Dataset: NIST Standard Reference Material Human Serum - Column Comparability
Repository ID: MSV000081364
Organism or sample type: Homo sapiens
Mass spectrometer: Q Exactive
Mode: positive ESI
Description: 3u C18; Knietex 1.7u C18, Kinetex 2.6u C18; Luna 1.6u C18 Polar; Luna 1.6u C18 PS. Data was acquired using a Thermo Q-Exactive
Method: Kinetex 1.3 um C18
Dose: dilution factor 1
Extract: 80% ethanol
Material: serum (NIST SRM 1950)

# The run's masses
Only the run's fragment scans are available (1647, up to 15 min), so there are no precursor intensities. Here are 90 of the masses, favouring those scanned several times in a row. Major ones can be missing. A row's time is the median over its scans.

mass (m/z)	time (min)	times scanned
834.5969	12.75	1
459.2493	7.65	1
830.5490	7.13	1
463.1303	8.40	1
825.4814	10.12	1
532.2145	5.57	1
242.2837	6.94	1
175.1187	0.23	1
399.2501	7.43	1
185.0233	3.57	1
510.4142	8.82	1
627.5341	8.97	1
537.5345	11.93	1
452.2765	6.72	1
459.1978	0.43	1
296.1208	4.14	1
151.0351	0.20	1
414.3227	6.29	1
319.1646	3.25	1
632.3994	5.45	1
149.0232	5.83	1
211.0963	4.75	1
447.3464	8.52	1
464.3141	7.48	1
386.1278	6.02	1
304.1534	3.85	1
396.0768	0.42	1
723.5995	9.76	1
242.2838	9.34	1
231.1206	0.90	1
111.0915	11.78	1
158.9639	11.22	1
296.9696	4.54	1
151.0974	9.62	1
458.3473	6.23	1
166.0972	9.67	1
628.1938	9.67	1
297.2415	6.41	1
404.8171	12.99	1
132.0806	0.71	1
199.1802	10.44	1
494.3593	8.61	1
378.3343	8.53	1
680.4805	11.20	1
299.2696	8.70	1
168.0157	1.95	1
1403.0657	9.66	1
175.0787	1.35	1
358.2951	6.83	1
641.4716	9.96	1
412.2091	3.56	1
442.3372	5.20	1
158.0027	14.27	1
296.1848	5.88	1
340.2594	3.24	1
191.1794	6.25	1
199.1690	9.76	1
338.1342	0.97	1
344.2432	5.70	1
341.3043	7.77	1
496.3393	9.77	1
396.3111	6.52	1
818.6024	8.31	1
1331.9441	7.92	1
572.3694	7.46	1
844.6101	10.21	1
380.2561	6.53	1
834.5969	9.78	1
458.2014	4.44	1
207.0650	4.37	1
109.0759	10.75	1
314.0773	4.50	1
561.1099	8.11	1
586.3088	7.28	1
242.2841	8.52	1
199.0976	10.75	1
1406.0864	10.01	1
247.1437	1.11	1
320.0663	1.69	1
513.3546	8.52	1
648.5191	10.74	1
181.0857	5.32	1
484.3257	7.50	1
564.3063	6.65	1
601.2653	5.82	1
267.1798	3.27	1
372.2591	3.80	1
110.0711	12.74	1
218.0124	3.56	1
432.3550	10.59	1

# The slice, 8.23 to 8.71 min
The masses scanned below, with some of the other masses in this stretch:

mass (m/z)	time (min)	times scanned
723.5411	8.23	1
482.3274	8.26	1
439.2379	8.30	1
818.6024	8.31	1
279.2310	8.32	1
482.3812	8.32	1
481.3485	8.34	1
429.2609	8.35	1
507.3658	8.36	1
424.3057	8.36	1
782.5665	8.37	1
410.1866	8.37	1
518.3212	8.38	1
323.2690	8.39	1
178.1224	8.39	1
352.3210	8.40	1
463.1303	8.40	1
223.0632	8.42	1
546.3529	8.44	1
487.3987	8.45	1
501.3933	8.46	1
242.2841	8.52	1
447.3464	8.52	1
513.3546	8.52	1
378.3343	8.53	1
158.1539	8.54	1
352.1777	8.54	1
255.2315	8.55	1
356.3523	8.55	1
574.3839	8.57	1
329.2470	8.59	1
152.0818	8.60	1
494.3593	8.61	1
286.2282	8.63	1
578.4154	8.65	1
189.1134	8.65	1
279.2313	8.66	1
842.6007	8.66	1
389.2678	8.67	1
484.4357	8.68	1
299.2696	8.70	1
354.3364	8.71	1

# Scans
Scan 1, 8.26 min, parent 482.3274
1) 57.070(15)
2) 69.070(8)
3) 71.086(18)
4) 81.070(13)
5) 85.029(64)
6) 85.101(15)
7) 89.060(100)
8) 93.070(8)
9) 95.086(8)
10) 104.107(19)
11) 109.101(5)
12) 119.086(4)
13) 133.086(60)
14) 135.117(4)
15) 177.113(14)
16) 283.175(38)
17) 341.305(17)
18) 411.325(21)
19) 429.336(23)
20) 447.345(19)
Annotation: Fragments with one fitting formula: 133.086 C6H13O3+, 104.107 C5H14NO+, 95.086 C7H11+, 93.070 C7H9+, 89.060 C4H9O2+, 85.101 C6H13+, 85.029 C4H5O2+, 81.070 C6H9+, 71.086 C5H11+, 69.070 C5H9+, 57.070 C4H9+.

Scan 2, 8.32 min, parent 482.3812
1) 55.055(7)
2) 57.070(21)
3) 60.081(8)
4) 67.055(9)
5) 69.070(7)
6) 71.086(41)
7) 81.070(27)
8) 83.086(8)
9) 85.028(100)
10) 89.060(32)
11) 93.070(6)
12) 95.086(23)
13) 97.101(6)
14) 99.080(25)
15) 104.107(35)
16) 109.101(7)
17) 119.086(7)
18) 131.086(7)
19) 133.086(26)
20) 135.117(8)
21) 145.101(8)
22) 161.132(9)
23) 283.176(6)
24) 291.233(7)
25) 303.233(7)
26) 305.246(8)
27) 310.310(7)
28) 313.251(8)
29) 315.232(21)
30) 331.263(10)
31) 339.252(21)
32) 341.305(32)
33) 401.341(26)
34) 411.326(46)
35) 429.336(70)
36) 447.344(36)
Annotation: [M+H]+ of CAR 21:2;O, C28H51NO5 (rule-based lipid annotation).
Annotated peaks:
429.336: C28H45O3+ loss of 2 H2O + NH3
411.326: C28H43O2+
401.341: C27H45O2+
341.305: C21H41O3+ loss of C7H11NO2
339.252: C20H35O4+ loss of C8H17NO
310.310: C20H40NO+ loss of C8H12O4
305.246: C20H33O2+ loss of C8H19NO3
291.233: C19H31O2+ loss of C9H21NO3
161.132: C12H17+
145.101: C11H13+
135.117: C10H15+
131.086: C10H11+
119.086: C9H11+
109.101: C8H13+
104.107: C5H14NO+
99.080: C6H11O+
97.101: C7H13+
95.086: C7H11+
93.070: C7H9+
85.028: C4H5O2+
83.086: C6H11+
81.070: C6H9+
71.086: C5H11+
69.070: C5H9+
67.055: C5H7+
60.081: C3H10N+
57.070: C4H9+
55.055: C4H7+

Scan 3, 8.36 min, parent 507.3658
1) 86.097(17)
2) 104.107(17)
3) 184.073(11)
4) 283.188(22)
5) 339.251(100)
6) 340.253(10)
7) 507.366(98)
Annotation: Fragments with one fitting formula: 104.107 C5H14NO+, 86.097 C5H12N+.

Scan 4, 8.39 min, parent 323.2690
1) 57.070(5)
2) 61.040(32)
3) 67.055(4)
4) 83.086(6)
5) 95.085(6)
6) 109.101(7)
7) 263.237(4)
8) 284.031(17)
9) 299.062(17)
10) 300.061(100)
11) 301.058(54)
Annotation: Fragments with one fitting formula: 109.101 C8H13+, 95.085 C7H11+, 83.086 C6H11+.

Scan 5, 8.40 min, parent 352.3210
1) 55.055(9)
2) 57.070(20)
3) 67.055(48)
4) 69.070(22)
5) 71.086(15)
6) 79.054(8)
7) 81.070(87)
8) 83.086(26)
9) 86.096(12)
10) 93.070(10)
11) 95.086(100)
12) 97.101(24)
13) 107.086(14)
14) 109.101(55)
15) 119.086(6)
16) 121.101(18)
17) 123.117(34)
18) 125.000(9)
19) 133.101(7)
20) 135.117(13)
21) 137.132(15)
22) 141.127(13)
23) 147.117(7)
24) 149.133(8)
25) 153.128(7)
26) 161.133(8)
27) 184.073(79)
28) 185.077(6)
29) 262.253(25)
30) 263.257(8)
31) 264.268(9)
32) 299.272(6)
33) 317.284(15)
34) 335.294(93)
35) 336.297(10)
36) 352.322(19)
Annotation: Formula only (level 4): ion C22H42NO2+; adduct uncertain.
Annotated peaks:
352.322: precursor
335.294: C22H39O2+ loss of NH3
317.284: C22H37O+ loss of H2O + NH3
299.272: C22H35+ loss of 2 H2O + NH3
264.268: C18H34N+ loss of C4H8O2
262.253: C18H32N+ loss of C4H10O2
161.133: C12H17+
153.128: C10H17O+ loss of C12H25NO
149.133: C11H17+
147.117: C11H15+
141.127: C9H17O+
137.132: C10H17+
135.117: C10H15+
133.101: C10H13+
123.117: C9H15+
121.101: C9H13+
119.086: C9H11+
109.101: C8H13+
107.086: C8H11+
97.101: C7H13+
95.086: C7H11+
93.070: C7H9+
86.096: C5H12N+
83.086: C6H11+
81.070: C6H9+
79.054: C6H7+
71.086: C5H11+
69.070: C5H9+
67.055: C5H7+
57.070: C4H9+
55.055: C4H7+

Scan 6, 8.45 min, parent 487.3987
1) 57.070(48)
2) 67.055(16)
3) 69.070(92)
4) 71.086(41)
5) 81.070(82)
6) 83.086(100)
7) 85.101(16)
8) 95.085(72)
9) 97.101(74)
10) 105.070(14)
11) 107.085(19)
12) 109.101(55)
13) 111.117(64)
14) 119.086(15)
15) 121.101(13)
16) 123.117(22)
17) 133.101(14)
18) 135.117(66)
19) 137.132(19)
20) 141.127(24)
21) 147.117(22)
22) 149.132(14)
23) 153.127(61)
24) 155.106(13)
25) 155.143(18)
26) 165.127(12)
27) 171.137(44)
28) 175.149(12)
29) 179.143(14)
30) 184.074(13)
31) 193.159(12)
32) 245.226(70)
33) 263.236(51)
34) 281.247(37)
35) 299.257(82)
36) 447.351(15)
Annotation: C28H55O6+; most likely C28H54O6 as [M+H]+. No structure assigned. Class: Fatty Acyls. This scan alone may not settle the call.
Possible structures for C28H54O6 [M+H]+ (probability):
CCCCCCCCC(O)C(CCCCCCCC(=O)O)OC(=O)CC(C)CCCC(C)(C)O: 13%
CCCCCCCCC(OC(=O)CC(C)CCCC(C)(C)O)C(O)CCCCCCCC(=O)O: 7%
other: 80%
Annotated peaks:
299.257: C18H35O3+ loss of C10H20O3
281.247: C18H33O2+
263.236: C18H31O+
245.226: C18H29+
193.159: C13H21O+
179.143: C12H19O+
175.149: C13H19+
171.137: C10H19O2+
165.127: C11H17O+
155.143: C10H19O+
155.106: C9H15O2+
153.127: C10H17O+
149.132: C11H17+
147.117: C11H15+
141.127: C9H17O+
137.132: C10H17+
135.117: C10H15+
133.101: C10H13+
123.117: C9H15+
121.101: C9H13+
119.086: C9H11+
111.117: C8H15+
109.101: C8H13+
107.085: C8H11+
105.070: C8H9+
97.101: C7H13+
95.085: C7H11+
85.101: C6H13+
83.086: C6H11+
81.070: C6H9+
71.086: C5H11+
69.070: C5H9+
67.055: C5H7+
57.070: C4H9+

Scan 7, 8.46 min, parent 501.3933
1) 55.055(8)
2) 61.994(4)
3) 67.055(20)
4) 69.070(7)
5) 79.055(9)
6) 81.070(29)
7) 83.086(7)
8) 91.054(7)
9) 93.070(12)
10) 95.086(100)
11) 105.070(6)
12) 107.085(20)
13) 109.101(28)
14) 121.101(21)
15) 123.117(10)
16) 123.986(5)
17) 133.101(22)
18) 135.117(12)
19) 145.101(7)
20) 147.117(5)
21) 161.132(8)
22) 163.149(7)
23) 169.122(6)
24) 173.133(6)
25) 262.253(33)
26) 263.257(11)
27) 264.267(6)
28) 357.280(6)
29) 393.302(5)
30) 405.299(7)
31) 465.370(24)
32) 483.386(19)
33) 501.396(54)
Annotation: The ion is C32H53O4+.
Annotated peaks:
501.396: precursor
465.370: C32H49O2+ loss of 2 H2O
405.299: C25H41O4+ loss of C7H12
357.280: C24H37O2+ loss of C8H16O2
173.133: C13H17+
169.122: C10H17O2+
163.149: C12H19+
161.132: C12H17+
147.117: C11H15+
145.101: C11H13+
135.117: C10H15+
133.101: C10H13+
123.117: C9H15+
121.101: C9H13+
109.101: C8H13+
107.085: C8H11+
105.070: C8H9+
95.086: C7H11+
93.070: C7H9+
91.054: C7H7+
83.086: C6H11+
81.070: C6H9+
79.055: C6H7+
69.070: C5H9+
67.055: C5H7+
55.055: C4H7+

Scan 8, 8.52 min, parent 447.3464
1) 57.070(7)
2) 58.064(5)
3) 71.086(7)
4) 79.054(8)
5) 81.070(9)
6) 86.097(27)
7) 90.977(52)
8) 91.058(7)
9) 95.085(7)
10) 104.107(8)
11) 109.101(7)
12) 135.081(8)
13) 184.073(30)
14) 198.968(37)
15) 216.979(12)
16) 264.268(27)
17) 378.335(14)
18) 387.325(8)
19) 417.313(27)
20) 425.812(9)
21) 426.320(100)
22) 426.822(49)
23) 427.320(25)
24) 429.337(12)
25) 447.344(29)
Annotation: Mass differences fit H2O to 429.337. Fragments with one fitting formula: 135.081 C9H11O+, 109.101 C8H13+, 104.107 C5H14NO+, 95.085 C7H11+, 86.097 C5H12N+, 81.070 C6H9+, 79.054 C6H7+, 71.086 C5H11+, 57.070 C4H9+.

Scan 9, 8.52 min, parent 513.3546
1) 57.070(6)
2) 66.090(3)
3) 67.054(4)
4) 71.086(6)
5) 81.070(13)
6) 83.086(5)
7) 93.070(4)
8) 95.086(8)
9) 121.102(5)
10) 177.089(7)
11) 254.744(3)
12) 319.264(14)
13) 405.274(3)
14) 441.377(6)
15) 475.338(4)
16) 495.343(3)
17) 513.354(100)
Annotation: Ion formula probably C30H50NaO5+.
Annotated peaks:
513.354: precursor
495.343: C30H48NaO4+ loss of H2O
475.338: C27H48NaO5+ loss of C3H2
319.264: C21H35O2+ loss of C9H15NaO3
177.089: C9H14NaO2+
121.102: C9H13+
95.086: C7H11+
93.070: C7H9+
83.086: C6H11+
81.070: C6H9+
71.086: C5H11+
67.054: C5H7+
57.070: C4H9+

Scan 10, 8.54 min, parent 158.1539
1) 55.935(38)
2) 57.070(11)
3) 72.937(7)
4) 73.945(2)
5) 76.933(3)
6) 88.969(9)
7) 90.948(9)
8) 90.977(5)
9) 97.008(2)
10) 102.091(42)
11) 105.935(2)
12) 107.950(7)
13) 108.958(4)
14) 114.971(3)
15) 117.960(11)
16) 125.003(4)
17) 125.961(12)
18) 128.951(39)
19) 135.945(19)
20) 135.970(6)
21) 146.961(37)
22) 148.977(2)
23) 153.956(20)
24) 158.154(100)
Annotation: C9H20NO+; most likely C9H19NO as [M+H]+. No structure assigned. Much of the strong signal is not assigned to this ion.

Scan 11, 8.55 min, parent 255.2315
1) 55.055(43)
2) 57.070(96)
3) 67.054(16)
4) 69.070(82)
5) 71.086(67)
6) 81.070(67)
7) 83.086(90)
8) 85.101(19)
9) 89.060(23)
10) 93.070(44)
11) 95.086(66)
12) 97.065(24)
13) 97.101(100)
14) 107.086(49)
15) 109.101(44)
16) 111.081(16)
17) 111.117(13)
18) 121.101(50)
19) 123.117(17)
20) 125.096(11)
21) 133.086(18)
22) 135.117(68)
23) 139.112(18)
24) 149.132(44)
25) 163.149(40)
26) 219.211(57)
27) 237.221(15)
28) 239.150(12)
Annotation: The ion is C16H31O2+.
Annotated peaks:
237.221: C16H29O+ loss of H2O
219.211: C16H27+ loss of 2 H2O
139.112: C9H15O+ loss of C7H16O
135.117: C10H15+
125.096: C8H13O+ loss of C8H18O
123.117: C9H15+ loss of C7H16O2
121.101: C9H13+
111.117: C8H15+ loss of C8H16O2
111.081: C7H11O+ loss of C9H20O
109.101: C8H13+ loss of C8H18O2
107.086: C8H11+
97.101: C7H13+ loss of C9H18O2
97.065: C6H9O+ loss of C10H22O
95.086: C7H11+ loss of C9H20O2
93.070: C7H9+
85.101: C6H13+ loss of C10H18O2
83.086: C6H11+ loss of C10H20O2
81.070: C6H9+ loss of C10H22O2
71.086: C5H11+ loss of C11H20O2
69.070: C5H9+ loss of C11H22O2
67.054: C5H7+ loss of C11H24O2
57.070: C4H9+ loss of C12H22O2
55.055: C4H7+

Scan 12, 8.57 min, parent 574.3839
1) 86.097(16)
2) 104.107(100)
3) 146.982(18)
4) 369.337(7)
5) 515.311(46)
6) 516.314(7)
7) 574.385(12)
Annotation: C28H58NNaO7P+; most likely C28H58NO7P as [M+Na]+. No structure assigned. Class: Glycerophospholipids.
Annotated peaks:
574.385: precursor
515.311: C25H49NaO7P+ loss of C3H9N
369.337: C23H45O3+
146.982: C2H5NaO4P+
104.107: C5H14NO+
86.097: C5H12N+

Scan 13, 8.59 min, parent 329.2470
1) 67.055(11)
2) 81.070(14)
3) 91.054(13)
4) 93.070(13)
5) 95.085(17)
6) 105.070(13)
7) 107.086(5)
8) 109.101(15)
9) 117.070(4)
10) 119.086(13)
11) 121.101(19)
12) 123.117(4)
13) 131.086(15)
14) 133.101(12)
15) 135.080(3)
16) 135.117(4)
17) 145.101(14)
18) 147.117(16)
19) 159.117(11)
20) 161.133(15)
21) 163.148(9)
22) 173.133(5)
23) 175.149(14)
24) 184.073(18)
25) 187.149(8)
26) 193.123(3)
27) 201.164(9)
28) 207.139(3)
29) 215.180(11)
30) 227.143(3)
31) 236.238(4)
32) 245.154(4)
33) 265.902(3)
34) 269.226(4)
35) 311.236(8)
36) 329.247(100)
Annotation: Mass differences fit C2H4O2 to 269.226. Fragments with one fitting formula: 173.133 C13H17+, 163.148 C12H19+, 161.133 C12H17+, 159.117 C12H15+, 147.117 C11H15+, 145.101 C11H13+, 135.117 C10H15+, 133.101 C10H13+, 131.086 C10H11+, 123.117 C9H15+, 121.101 C9H13+, 119.086 C9H11+, 117.070 C9H9+, 109.101 C8H13+, 107.086 C8H11+, 105.070 C8H9+, 95.085 C7H11+, 93.070 C7H9+, 91.054 C7H7+, 81.070 C6H9+, 67.055 C5H7+.

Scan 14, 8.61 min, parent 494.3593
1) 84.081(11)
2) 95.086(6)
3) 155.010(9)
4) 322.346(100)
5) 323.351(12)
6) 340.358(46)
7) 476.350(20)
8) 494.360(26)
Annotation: Level 3: C25H52NO6P | [M+H]+ | LPE O-20:1 or isomer. The chain is known only by its carbons and double bonds. Class: ether lysophosphatidylethanolamine.
Annotated peaks:
494.360: precursor
476.350: C25H51NO5P+ loss of H2O
340.358: C22H46NO+ loss of C3H7O5P
322.346: C22H44N+ loss of C3H9O6P
155.010: C3H8O5P+

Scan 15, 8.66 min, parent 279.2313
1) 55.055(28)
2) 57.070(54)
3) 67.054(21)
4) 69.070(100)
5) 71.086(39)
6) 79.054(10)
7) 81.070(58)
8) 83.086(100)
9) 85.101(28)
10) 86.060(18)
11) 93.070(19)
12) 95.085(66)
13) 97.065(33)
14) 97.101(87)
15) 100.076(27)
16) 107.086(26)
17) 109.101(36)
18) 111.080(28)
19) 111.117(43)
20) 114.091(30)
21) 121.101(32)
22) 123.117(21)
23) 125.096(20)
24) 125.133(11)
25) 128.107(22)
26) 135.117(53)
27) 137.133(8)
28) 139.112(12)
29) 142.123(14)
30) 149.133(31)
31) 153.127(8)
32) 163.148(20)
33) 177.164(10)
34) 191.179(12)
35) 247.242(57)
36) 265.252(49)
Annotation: The ion is C18H31O2+.
Annotated peaks:
191.179: C14H23+ loss of C4H8O2
177.164: C13H21+ loss of C5H10O2
163.148: C12H19+ loss of C6H12O2
153.127: C10H17O+ loss of C8H14O
149.133: C11H17+ loss of C7H14O2
139.112: C9H15O+ loss of C9H16O
137.133: C10H17+ loss of C8H14O2
135.117: C10H15+ loss of C8H16O2
125.133: C9H17+ loss of C9H14O2
125.096: C8H13O+ loss of C10H18O
123.117: C9H15+ loss of C9H16O2
121.101: C9H13+ loss of C9H18O2
111.117: C8H15+ loss of C10H16O2
111.080: C7H11O+ loss of C11H20O
109.101: C8H13+ loss of C10H18O2
107.086: C8H11+ loss of C10H20O2
97.101: C7H13+ loss of C11H18O2
97.065: C6H9O+ loss of C12H22O
95.085: C7H11+ loss of C11H20O2
93.070: C7H9+ loss of C11H22O2
85.101: C6H13+ loss of C12H18O2
83.086: C6H11+ loss of C12H20O2
81.070: C6H9+ loss of C12H22O2
79.054: C6H7+
71.086: C5H11+
69.070: C5H9+
67.054: C5H7+
57.070: C4H9+
55.055: C4H7+

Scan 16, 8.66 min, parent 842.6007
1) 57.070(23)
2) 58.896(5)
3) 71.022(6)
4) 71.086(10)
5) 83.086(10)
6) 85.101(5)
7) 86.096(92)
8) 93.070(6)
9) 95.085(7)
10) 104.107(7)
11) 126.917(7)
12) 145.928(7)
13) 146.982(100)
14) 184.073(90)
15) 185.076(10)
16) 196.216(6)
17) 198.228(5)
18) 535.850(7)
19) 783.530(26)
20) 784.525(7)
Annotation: Mass differences fit C3H9N to 783.530. Fragments with one fitting formula: 104.107 C5H14NO+, 95.085 C7H11+, 93.070 C7H9+, 86.096 C5H12N+, 85.101 C6H13+, 83.086 C6H11+, 71.086 C5H11+, 57.070 C4H9+.

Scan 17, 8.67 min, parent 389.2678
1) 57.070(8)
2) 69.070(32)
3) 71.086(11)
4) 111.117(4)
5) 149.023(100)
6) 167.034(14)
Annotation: The ion is C24H37O4+.
Annotated peaks:
167.034: C8H7O4+
149.023: C8H5O3+
111.117: C8H15+
71.086: C5H11+
69.070: C5H9+
57.070: C4H9+

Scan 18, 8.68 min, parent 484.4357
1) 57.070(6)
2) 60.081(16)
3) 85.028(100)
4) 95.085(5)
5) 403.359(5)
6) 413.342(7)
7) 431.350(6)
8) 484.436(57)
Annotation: acylcarnitine; CAR 22:0; C29H57NO4; [M+H]+. The spectrum gives chain length, not branching or attachment site.
Annotated peaks:
484.436: precursor
95.085: C7H11+
85.028: C4H5O2+
60.081: C3H10N+
57.070: C4H9+

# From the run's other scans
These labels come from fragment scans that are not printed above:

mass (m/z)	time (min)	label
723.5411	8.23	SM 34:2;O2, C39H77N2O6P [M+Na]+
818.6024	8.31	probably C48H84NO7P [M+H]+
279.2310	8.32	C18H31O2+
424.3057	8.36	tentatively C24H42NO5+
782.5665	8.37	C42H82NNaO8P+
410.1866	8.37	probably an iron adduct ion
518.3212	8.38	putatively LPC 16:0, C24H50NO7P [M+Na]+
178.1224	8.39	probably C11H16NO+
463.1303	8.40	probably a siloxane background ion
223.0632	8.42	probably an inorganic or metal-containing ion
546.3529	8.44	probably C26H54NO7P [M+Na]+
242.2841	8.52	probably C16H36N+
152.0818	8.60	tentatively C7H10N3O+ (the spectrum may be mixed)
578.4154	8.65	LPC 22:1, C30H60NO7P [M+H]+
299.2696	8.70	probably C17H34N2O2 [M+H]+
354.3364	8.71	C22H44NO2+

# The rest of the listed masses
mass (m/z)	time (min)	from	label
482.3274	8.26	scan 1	not assigned
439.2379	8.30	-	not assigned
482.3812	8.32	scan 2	CAR 21:2;O, C28H51NO5 [M+H]+
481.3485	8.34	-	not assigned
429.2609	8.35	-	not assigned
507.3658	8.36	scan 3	not assigned
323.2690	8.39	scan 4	not assigned
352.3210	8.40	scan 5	C22H42NO2+
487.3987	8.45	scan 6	probably C28H54O6 [M+H]+
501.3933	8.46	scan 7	C32H53O4+
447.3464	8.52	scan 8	not assigned
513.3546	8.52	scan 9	tentatively C30H50NaO5+
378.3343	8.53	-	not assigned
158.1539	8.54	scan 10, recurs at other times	probably C9H19NO [M+H]+ (the spectrum may be mixed) (perhaps background, or a peak's tail)
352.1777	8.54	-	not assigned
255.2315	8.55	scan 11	C16H31O2+
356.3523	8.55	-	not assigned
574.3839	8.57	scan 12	probably C28H58NO7P [M+Na]+
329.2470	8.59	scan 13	not assigned
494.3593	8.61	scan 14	tentatively LPE O-20:1 or an isomer, C25H52NO6P [M+H]+
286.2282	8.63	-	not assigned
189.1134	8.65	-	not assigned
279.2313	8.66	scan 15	C18H31O2+
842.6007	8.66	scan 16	not assigned
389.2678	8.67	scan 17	C24H37O4+
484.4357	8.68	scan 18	CAR 22:0, C29H57NO4 [M+H]+